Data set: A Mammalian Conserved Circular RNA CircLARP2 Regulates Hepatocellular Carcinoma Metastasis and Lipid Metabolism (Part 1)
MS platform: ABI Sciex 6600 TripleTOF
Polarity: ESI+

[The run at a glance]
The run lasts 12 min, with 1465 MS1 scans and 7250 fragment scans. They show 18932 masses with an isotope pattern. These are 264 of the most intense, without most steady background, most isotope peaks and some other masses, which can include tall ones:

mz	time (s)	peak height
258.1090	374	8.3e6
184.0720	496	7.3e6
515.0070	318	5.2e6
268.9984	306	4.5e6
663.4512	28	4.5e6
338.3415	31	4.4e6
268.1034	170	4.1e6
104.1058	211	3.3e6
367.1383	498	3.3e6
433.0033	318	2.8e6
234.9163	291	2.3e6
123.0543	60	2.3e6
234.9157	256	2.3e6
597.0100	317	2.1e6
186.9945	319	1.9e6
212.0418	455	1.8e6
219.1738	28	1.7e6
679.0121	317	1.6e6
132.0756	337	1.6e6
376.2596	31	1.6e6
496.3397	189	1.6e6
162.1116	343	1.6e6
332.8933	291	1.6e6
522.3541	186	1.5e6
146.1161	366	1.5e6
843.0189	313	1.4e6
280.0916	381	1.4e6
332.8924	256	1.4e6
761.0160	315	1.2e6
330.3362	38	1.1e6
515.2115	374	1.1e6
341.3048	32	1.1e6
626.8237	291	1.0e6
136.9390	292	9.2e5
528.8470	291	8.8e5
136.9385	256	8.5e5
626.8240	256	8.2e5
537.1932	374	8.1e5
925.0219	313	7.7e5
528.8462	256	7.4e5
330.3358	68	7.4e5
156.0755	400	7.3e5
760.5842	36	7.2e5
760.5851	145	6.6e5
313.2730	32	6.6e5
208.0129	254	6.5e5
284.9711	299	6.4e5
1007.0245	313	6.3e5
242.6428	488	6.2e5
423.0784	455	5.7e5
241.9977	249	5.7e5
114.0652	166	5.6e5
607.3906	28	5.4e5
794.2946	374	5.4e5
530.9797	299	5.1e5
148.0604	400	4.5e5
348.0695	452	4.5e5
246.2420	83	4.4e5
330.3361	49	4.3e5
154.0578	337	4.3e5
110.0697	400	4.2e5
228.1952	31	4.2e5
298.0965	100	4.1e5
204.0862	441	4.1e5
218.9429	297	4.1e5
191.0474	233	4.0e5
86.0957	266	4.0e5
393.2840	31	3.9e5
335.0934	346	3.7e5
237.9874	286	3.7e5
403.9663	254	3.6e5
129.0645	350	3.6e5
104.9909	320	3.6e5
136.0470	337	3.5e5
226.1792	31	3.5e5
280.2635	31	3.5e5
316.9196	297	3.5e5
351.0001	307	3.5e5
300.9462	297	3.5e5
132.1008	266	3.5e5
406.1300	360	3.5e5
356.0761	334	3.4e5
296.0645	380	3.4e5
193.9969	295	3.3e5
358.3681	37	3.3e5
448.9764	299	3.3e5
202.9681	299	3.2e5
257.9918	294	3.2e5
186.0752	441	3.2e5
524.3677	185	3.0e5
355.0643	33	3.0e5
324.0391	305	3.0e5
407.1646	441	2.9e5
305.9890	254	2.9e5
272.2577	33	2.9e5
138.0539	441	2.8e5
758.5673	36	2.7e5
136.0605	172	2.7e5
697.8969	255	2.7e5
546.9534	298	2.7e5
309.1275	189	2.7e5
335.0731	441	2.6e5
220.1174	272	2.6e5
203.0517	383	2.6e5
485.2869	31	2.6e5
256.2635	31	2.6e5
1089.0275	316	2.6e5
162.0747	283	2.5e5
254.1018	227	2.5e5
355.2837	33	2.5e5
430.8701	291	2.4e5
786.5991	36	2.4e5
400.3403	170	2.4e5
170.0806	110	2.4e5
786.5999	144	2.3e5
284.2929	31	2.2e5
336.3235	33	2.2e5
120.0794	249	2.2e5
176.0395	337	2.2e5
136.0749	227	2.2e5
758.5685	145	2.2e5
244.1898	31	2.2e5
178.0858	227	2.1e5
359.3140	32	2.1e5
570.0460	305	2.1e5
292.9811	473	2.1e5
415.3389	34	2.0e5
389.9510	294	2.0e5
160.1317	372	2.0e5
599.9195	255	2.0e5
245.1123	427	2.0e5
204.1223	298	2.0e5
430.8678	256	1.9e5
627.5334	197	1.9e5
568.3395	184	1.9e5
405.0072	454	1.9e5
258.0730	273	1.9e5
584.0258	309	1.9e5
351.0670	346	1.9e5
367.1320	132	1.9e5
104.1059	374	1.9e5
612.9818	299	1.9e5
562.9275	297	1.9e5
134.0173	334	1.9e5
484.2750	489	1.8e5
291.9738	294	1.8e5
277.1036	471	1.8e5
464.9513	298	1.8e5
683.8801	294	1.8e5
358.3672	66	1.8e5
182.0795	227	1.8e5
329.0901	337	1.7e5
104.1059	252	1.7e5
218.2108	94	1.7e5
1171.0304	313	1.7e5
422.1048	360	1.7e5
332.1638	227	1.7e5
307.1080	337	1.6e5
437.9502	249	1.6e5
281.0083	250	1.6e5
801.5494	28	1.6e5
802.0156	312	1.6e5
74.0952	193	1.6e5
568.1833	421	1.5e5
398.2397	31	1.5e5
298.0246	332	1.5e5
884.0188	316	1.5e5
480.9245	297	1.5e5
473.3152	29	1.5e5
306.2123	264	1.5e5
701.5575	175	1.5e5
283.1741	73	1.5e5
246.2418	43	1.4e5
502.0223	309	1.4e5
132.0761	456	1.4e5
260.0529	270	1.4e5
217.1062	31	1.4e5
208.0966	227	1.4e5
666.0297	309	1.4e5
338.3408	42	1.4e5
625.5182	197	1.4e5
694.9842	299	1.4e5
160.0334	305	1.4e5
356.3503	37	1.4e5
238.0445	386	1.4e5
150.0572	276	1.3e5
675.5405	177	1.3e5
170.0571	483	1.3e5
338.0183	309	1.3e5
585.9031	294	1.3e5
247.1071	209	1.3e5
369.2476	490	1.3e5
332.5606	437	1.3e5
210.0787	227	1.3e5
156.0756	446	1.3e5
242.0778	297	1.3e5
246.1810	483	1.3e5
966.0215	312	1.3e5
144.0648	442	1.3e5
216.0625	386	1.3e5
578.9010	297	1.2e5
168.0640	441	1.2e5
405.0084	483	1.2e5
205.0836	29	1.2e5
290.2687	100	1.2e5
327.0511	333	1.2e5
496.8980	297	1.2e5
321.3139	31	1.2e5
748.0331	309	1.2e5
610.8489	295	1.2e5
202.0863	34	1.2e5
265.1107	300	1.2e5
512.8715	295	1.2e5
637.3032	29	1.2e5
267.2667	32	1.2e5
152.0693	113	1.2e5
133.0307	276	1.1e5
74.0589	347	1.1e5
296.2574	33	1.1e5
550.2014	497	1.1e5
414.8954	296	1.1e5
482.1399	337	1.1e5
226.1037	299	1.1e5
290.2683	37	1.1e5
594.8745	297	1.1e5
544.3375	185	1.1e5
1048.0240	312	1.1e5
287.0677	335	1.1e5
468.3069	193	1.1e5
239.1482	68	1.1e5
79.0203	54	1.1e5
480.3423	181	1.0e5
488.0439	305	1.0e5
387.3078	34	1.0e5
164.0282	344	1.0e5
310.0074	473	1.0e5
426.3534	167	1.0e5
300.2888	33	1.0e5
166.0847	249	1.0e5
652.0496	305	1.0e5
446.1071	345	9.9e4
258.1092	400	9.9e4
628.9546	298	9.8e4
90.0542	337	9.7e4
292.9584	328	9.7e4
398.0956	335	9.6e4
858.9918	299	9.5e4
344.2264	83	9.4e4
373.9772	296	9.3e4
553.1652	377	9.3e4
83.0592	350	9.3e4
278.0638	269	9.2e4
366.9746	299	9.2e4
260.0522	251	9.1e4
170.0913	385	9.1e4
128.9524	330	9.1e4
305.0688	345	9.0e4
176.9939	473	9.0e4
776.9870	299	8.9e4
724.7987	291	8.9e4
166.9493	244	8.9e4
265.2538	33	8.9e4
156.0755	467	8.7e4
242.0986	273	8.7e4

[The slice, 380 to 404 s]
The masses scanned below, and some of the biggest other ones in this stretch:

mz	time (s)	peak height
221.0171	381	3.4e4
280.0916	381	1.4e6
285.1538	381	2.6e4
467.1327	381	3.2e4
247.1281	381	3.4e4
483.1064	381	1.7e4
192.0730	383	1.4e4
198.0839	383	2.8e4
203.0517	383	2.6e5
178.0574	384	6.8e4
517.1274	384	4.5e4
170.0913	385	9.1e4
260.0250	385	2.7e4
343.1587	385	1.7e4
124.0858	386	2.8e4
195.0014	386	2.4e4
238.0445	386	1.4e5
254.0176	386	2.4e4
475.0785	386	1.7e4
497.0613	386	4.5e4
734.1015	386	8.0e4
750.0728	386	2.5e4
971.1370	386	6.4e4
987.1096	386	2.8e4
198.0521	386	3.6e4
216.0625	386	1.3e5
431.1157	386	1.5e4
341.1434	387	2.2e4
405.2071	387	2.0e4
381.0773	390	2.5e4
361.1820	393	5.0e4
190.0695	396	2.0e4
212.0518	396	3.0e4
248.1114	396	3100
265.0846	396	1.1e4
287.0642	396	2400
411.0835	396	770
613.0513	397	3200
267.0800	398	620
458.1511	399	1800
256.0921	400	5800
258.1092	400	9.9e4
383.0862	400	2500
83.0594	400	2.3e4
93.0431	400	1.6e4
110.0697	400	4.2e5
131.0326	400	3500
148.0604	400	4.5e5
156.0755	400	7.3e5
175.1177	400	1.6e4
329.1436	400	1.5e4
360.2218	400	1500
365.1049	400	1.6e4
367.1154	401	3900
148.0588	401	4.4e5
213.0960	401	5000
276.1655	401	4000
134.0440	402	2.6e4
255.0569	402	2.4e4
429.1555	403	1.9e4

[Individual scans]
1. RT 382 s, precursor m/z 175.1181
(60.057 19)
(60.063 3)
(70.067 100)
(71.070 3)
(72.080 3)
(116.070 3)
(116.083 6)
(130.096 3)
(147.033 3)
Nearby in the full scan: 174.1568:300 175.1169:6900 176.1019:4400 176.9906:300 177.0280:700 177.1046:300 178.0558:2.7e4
Arginine, C6H14N4O2, [M+H]+, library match (level 2). SMILES N=C(N)NCCCC(N)C(=O)O. Compound class: Organic acids and derivatives / Carboxylic acids and derivatives.
Annotated peaks:
  116.070 C5H10NO2+ (*CCCC(N)C(=O)O)
  72.080 C4H10N+ (loss of C2H5N3O2)

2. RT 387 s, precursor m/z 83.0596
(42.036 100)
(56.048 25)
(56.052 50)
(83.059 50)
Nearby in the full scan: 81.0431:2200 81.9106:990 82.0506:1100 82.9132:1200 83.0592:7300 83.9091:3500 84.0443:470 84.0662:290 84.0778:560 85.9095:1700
Ion formula C4H7N2+; adduct and structure open. Some main peaks are unassigned, so the spectrum may be mixed.

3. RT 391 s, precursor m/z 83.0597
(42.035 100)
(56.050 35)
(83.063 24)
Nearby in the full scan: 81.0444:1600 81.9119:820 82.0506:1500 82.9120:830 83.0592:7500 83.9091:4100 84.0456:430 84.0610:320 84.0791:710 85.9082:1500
Ion formula C4H7N2+; adduct and structure open. May be an in-source fragment. Confidence 0.99.
Annotated peaks:
  56.050 C3H6N+ (loss of HCN)
  42.035 C2H4N+ (loss of C2H3N)

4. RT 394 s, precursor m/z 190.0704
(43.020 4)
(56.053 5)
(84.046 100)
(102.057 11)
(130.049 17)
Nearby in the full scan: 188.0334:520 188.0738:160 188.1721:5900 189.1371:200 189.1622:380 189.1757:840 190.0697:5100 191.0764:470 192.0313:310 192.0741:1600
C7H12NO5+; most likely C7H11NO5 as [M+H]+. No structure assigned. Confidence 0.98.
Annotated peaks:
  130.049 C5H8NO3+ (loss of C2H4O2)
  84.046 C4H6NO+ (loss of C3H6O4)
Chance of each structure for C7H11NO5 [M+H]+:
  N-acetyl-dl-glutamic acid, CC(=O)NC(CCC(=O)O)C(=O)O 48%
  none of these 52%

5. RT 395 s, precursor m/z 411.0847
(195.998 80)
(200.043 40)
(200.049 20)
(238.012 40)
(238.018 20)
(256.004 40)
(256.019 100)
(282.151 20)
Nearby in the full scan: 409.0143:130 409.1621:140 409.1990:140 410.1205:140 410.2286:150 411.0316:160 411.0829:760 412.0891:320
Tentative formulas, best first: C17H19N2O8S+ 0.19. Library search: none.

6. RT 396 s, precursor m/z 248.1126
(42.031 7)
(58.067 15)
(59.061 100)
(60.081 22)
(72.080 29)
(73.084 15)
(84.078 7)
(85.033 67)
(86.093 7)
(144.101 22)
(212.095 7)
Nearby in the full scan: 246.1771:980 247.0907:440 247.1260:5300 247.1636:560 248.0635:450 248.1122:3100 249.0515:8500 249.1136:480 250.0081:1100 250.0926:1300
Ion formula C10H18NO6+; adduct and structure open. A better scan would help confirm this. Some main peaks are unassigned, so the spectrum may be mixed.

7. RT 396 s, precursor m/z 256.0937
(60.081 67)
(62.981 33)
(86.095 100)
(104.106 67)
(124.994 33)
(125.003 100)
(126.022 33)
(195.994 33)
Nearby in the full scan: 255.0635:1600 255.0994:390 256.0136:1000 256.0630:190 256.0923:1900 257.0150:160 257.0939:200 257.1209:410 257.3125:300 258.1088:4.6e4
Ion formula C8H19NO6P+; adduct and structure open. A better scan would help confirm this. Confidence 0.94.
Annotated peaks:
  104.106 C5H14NO+ (loss of C3H5O5P)
  60.081 C3H10N+ (loss of C5H9O6P)
Chance of each structure for C8H18NO6P [M+H]+:
  C[N+](C)(C)CCOP(=O)([O-])OCC(=O)CO (in silico) 9%
  CC(OP(=O)([O-])OCC[N+](C)(C)C)C(=O)O (in silico) 3%
  none of these 88%

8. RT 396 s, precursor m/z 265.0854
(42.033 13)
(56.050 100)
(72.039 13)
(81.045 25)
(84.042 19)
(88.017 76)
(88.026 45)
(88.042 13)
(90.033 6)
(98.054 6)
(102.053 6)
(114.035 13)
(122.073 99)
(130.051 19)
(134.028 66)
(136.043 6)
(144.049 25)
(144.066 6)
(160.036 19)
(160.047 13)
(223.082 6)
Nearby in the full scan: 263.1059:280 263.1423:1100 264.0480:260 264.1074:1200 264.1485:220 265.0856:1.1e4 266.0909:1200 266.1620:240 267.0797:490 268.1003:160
C9H17N2O5S+; most likely C9H16N2O5S as [M+H]+. No structure assigned. Confidence 0.96. Class: Carboxylic acids and derivatives.
Annotated peaks:
  144.066 C6H10NO3+ (loss of C3H7NO2S)
  144.049 C6H10NOS+ (loss of C3H7NO4)
  136.043 C4H10NO2S+ (loss of C5H7NO3)
  134.028 C4H8NO2S+ (loss of C5H9NO3)
  130.051 C5H8NO3+ (loss of C4H9NO2S)
  114.035 C5H8NS+ (loss of C4H9NO5)
  81.045 C4H5N2+ (loss of C5H12O5S)
  56.050 C3H6N+
  42.033 C2H4N+
Chance of each structure for C9H16N2O5S [M+H]+:
  N-Acetylcystathionine, CC(=O)NC(CSCCC(N)C(=O)O)C(=O)O 28%
  none of these 72%

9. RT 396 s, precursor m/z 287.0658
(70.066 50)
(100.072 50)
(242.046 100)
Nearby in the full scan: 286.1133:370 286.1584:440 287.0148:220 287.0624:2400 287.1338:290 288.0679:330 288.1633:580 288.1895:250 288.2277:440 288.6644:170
C9H16N2NaO5S+; most likely C9H16N2O5S as [M+Na]+. No structure assigned. Confidence 0.93. Class: Carboxylic acids and derivatives. This ion alone may not settle the call.
Annotated peaks:
  242.046 C8H13NNaO4S+ (loss of CH3NO)
  70.066 C4H8N+

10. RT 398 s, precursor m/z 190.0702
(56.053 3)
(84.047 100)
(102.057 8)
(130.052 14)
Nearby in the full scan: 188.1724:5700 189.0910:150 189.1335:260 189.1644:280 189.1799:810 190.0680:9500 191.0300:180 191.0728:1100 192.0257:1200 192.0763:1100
Ion formula C7H12NO5+; adduct and structure open. A better scan would help confirm this. Some main peaks are unassigned, so the spectrum may be mixed.

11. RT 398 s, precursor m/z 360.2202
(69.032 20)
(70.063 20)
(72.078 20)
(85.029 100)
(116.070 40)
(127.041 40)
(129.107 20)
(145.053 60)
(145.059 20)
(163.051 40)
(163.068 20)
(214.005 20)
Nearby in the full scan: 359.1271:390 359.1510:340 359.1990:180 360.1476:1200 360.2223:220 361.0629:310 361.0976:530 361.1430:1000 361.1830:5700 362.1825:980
Fragments with one fitting formula: 145.059 C5H9N2O3+, 116.070 C5H10NO2+, 85.029 C4H5O2+. No formula scored well. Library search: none. The spectrum may be mixed.

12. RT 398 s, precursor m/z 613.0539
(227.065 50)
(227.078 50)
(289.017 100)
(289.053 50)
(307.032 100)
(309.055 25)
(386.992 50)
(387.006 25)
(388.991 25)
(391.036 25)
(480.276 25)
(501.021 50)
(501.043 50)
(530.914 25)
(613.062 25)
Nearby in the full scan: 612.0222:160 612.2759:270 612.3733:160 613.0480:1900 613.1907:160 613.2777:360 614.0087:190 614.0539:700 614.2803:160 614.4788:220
Ion formula C18H23N4O16P2+; adduct and structure open. Confidence 0.96. Class: Pyrimidine nucleotides. A better scan would help confirm this.
Annotated peaks:
  613.062 precursor
  501.043 C13H19N4O13P2+ (loss of C5H4O3)
  227.065 C9H11N2O5+

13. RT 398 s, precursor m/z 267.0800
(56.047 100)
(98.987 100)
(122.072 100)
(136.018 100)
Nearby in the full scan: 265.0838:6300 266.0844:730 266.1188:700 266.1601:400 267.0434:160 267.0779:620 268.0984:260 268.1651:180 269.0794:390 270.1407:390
Best ion formula, uncertain: C9H17N2O5S+. The selected precursor is its M+2 isotope peak. Confidence 0.52. The spectrum may be mixed.

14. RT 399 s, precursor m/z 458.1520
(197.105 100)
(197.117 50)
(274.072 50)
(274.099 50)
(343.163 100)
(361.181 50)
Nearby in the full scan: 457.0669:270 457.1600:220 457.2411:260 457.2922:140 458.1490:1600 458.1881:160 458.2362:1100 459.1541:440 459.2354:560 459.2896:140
Best ion formula, uncertain: C17H29KN3O9+. This ion alone may not settle the call. Confidence 0.71.
Annotated peaks:
  343.163 C14H28KN2O5+ (loss of C3HNO4)
  274.072 C14H12NO5+
  197.117 C11H17O3+
  197.105 C8H18KN2O+

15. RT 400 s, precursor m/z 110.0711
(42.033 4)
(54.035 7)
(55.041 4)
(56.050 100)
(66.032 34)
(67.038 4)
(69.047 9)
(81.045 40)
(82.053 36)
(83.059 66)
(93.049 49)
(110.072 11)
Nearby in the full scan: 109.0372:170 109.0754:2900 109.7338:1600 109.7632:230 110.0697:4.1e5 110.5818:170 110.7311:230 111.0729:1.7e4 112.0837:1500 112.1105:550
Ion formula C5H8N3+; adduct and structure open. May be an in-source fragment. Confidence 1.00.
Annotated peaks:
  110.072 precursor
  83.059 C4H7N2+ (loss of HCN)
  81.045 C4H5N2+ (loss of CH3N)
  56.050 C3H6N+ (loss of C2H2N2)
  54.035 C3H4N+ (loss of C2H4N2)
  42.033 C2H4N+ (loss of C3H4N2)

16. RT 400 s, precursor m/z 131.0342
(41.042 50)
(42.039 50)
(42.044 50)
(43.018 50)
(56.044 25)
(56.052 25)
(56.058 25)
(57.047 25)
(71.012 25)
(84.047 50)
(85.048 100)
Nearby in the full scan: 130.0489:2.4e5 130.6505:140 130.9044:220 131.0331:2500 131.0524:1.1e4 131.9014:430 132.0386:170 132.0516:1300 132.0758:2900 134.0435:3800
Best ion formula, uncertain: C5H7O4+. This ion alone may not settle the call. Some main peaks are unassigned, so the spectrum may be mixed. The spectrum may be mixed.

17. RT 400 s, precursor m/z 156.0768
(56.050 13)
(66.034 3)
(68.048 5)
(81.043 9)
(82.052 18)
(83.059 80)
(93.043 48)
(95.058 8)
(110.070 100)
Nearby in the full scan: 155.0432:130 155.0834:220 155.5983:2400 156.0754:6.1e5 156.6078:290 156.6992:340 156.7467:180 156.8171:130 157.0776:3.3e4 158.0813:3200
[M+H]+ of histidine (C6H9N3O2); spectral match. NC(Cc1cnc[nH]1)C(=O)O. Belongs to Carboxylic acids and derivatives.
Annotated peaks:
  110.070 C5H8N3+ histidine immonium
  93.043 C5H5N2+ (loss of CH5NO2)
  83.059 C4H7N2+ (*Cc1cnc[nH]1)
  56.050 C3H6N+ (loss of C3H4N2O2)

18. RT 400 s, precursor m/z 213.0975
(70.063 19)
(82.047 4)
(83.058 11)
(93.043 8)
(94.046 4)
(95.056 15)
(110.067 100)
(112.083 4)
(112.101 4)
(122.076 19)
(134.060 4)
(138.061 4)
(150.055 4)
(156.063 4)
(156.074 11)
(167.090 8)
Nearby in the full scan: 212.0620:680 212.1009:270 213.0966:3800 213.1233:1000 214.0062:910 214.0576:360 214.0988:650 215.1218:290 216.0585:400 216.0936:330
Ion formula C8H13N4O3+; adduct and structure open. A better scan would help confirm this. Some main peaks are unassigned, so the spectrum may be mixed.

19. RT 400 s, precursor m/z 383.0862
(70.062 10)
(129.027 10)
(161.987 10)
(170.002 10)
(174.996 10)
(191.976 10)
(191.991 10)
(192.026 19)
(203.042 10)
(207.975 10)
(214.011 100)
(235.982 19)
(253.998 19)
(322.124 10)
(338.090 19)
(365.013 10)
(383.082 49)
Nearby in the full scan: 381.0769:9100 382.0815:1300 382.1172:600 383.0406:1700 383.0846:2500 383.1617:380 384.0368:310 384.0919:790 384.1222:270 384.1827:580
Tentative formulas, best first: C17H17F2N2O4S+ 0.08. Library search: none.

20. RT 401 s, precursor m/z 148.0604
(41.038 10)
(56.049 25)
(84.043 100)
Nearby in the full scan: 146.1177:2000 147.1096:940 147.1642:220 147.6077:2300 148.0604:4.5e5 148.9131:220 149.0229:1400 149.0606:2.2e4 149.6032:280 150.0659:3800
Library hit: glutamic acid; C5H9NO4; [M+H]+; NC(CCC(=O)O)C(=O)O. Class: Organic acids and derivatives / Carboxylic acids and derivatives.
Annotated peaks:
  84.043 C4H6NO+ (loss of CH2O2 + H2O)
  56.049 C3H6N+ (loss of C2H4O4)
  41.038 C3H5+ (loss of C2H5NO4)

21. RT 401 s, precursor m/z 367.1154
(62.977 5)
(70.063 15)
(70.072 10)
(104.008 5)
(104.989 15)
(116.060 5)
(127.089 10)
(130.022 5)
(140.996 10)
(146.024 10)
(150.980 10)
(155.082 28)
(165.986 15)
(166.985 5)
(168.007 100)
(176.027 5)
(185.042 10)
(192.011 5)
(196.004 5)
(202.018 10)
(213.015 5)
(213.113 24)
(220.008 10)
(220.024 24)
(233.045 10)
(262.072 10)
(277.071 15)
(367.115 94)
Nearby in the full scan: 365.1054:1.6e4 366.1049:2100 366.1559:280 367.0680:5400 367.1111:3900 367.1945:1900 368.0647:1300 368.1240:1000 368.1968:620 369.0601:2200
Tentative formulas, best first: C13H23N2O8S+ 0.14. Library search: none.

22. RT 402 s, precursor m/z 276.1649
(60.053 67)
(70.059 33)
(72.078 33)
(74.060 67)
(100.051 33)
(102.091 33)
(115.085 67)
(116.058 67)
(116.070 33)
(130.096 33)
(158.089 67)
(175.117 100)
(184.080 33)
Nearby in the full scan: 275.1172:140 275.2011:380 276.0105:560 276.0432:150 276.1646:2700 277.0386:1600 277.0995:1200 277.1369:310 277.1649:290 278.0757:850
Best ion formula, uncertain: C10H22N5O4+.

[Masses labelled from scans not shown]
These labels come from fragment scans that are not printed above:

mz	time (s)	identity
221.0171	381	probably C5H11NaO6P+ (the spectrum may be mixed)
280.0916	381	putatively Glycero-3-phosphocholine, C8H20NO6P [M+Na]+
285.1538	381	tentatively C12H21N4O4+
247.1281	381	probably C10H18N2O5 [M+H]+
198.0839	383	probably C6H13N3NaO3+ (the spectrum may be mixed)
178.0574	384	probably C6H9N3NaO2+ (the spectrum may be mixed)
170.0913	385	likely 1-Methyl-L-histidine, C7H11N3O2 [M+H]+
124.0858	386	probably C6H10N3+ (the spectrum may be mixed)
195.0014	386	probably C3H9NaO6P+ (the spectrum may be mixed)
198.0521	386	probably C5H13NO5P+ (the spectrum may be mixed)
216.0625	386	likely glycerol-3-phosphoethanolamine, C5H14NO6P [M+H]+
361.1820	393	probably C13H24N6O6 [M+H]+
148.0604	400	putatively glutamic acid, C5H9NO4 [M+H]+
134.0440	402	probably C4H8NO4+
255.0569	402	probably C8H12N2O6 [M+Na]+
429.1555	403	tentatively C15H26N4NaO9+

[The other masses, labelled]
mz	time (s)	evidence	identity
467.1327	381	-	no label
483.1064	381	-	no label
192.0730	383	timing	probably [M+Na]+ of the molecule that gives 170.0913 (likely 1-Methyl-L-histidine)
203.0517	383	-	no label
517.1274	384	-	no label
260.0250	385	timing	probably [M+2Na-H]+ of the molecule that gives 216.0625 (likely glycerol-3-phosphoethanolamine)
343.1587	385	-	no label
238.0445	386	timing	probably [M+Na]+ of the molecule that gives 216.0625 (likely glycerol-3-phosphoethanolamine)
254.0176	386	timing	probably [M+K]+ of the molecule that gives 216.0625 (likely glycerol-3-phosphoethanolamine)
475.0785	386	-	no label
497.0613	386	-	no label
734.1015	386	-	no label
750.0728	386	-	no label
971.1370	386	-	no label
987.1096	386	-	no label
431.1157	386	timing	probably [2M+H]+ of the molecule that gives 216.0625 (likely glycerol-3-phosphoethanolamine)
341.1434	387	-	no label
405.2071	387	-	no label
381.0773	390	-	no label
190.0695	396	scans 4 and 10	probably C7H11NO5 [M+H]+
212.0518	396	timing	probably [M+Na]+ of the molecule that gives 190.0695 (C7H11NO5)
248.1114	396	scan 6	probably C10H18NO6+ (the spectrum may be mixed)
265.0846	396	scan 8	probably C9H16N2O5S [M+H]+
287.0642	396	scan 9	probably C9H16N2O5S [M+Na]+
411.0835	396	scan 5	no label
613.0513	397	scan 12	probably C18H23N4O16P2+
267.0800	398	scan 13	perhaps an isotope peak of C9H17N2O5S+
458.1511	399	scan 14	tentatively C17H29KN3O9+
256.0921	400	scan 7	probably C8H19NO6P+
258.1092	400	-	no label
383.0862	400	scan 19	no label
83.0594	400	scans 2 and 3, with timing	C4H7N2+, probably an in-source fragment of the molecule that gives 156.0755 (putatively histidine)
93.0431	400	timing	probably an in-source fragment of the molecule that gives 156.0755 (putatively histidine)
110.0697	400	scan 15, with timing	C5H8N3+, probably an in-source fragment of the molecule that gives 156.0755 (putatively histidine)
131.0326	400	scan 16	tentatively C5H7O4+ (the spectrum may be mixed)
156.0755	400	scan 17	putatively histidine, C6H9N3O2 [M+H]+
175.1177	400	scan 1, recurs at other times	putatively Arginine, C6H14N4O2 [M+H]+ (perhaps background, or a peak's tail)
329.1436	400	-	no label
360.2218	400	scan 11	no label
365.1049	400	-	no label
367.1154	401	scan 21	no label
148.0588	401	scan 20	putatively glutamic acid, C5H9NO4 [M+H]+
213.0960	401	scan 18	probably C8H13N4O3+ (the spectrum may be mixed)
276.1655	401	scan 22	tentatively C10H22N5O4+

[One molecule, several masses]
- At 385 s, 2 masses probably come from one molecule, likely 1-Methyl-L-histidine (C7H11N3O2): 170.0913 [M+H]+ and 192.0730 [M+Na]+.
- At 386 s, 5 masses probably come from one molecule, likely glycerol-3-phosphoethanolamine (C5H14NO6P): 216.0625 [M+H]+, 238.0445 [M+Na]+, 254.0176 [M+K]+, 260.0250 [M+2Na-H]+ and 431.1157 [2M+H]+.
- At 396 s, 2 masses probably come from one molecule, C7H11NO5: 190.0695 [M+H]+ and 212.0518 [M+Na]+.
- At 400 s, 4 masses probably come from one molecule, putatively histidine (C6H9N3O2): 156.0755 [M+H]+, 83.0594 fragment, 93.0431 fragment and 110.0697 fragment.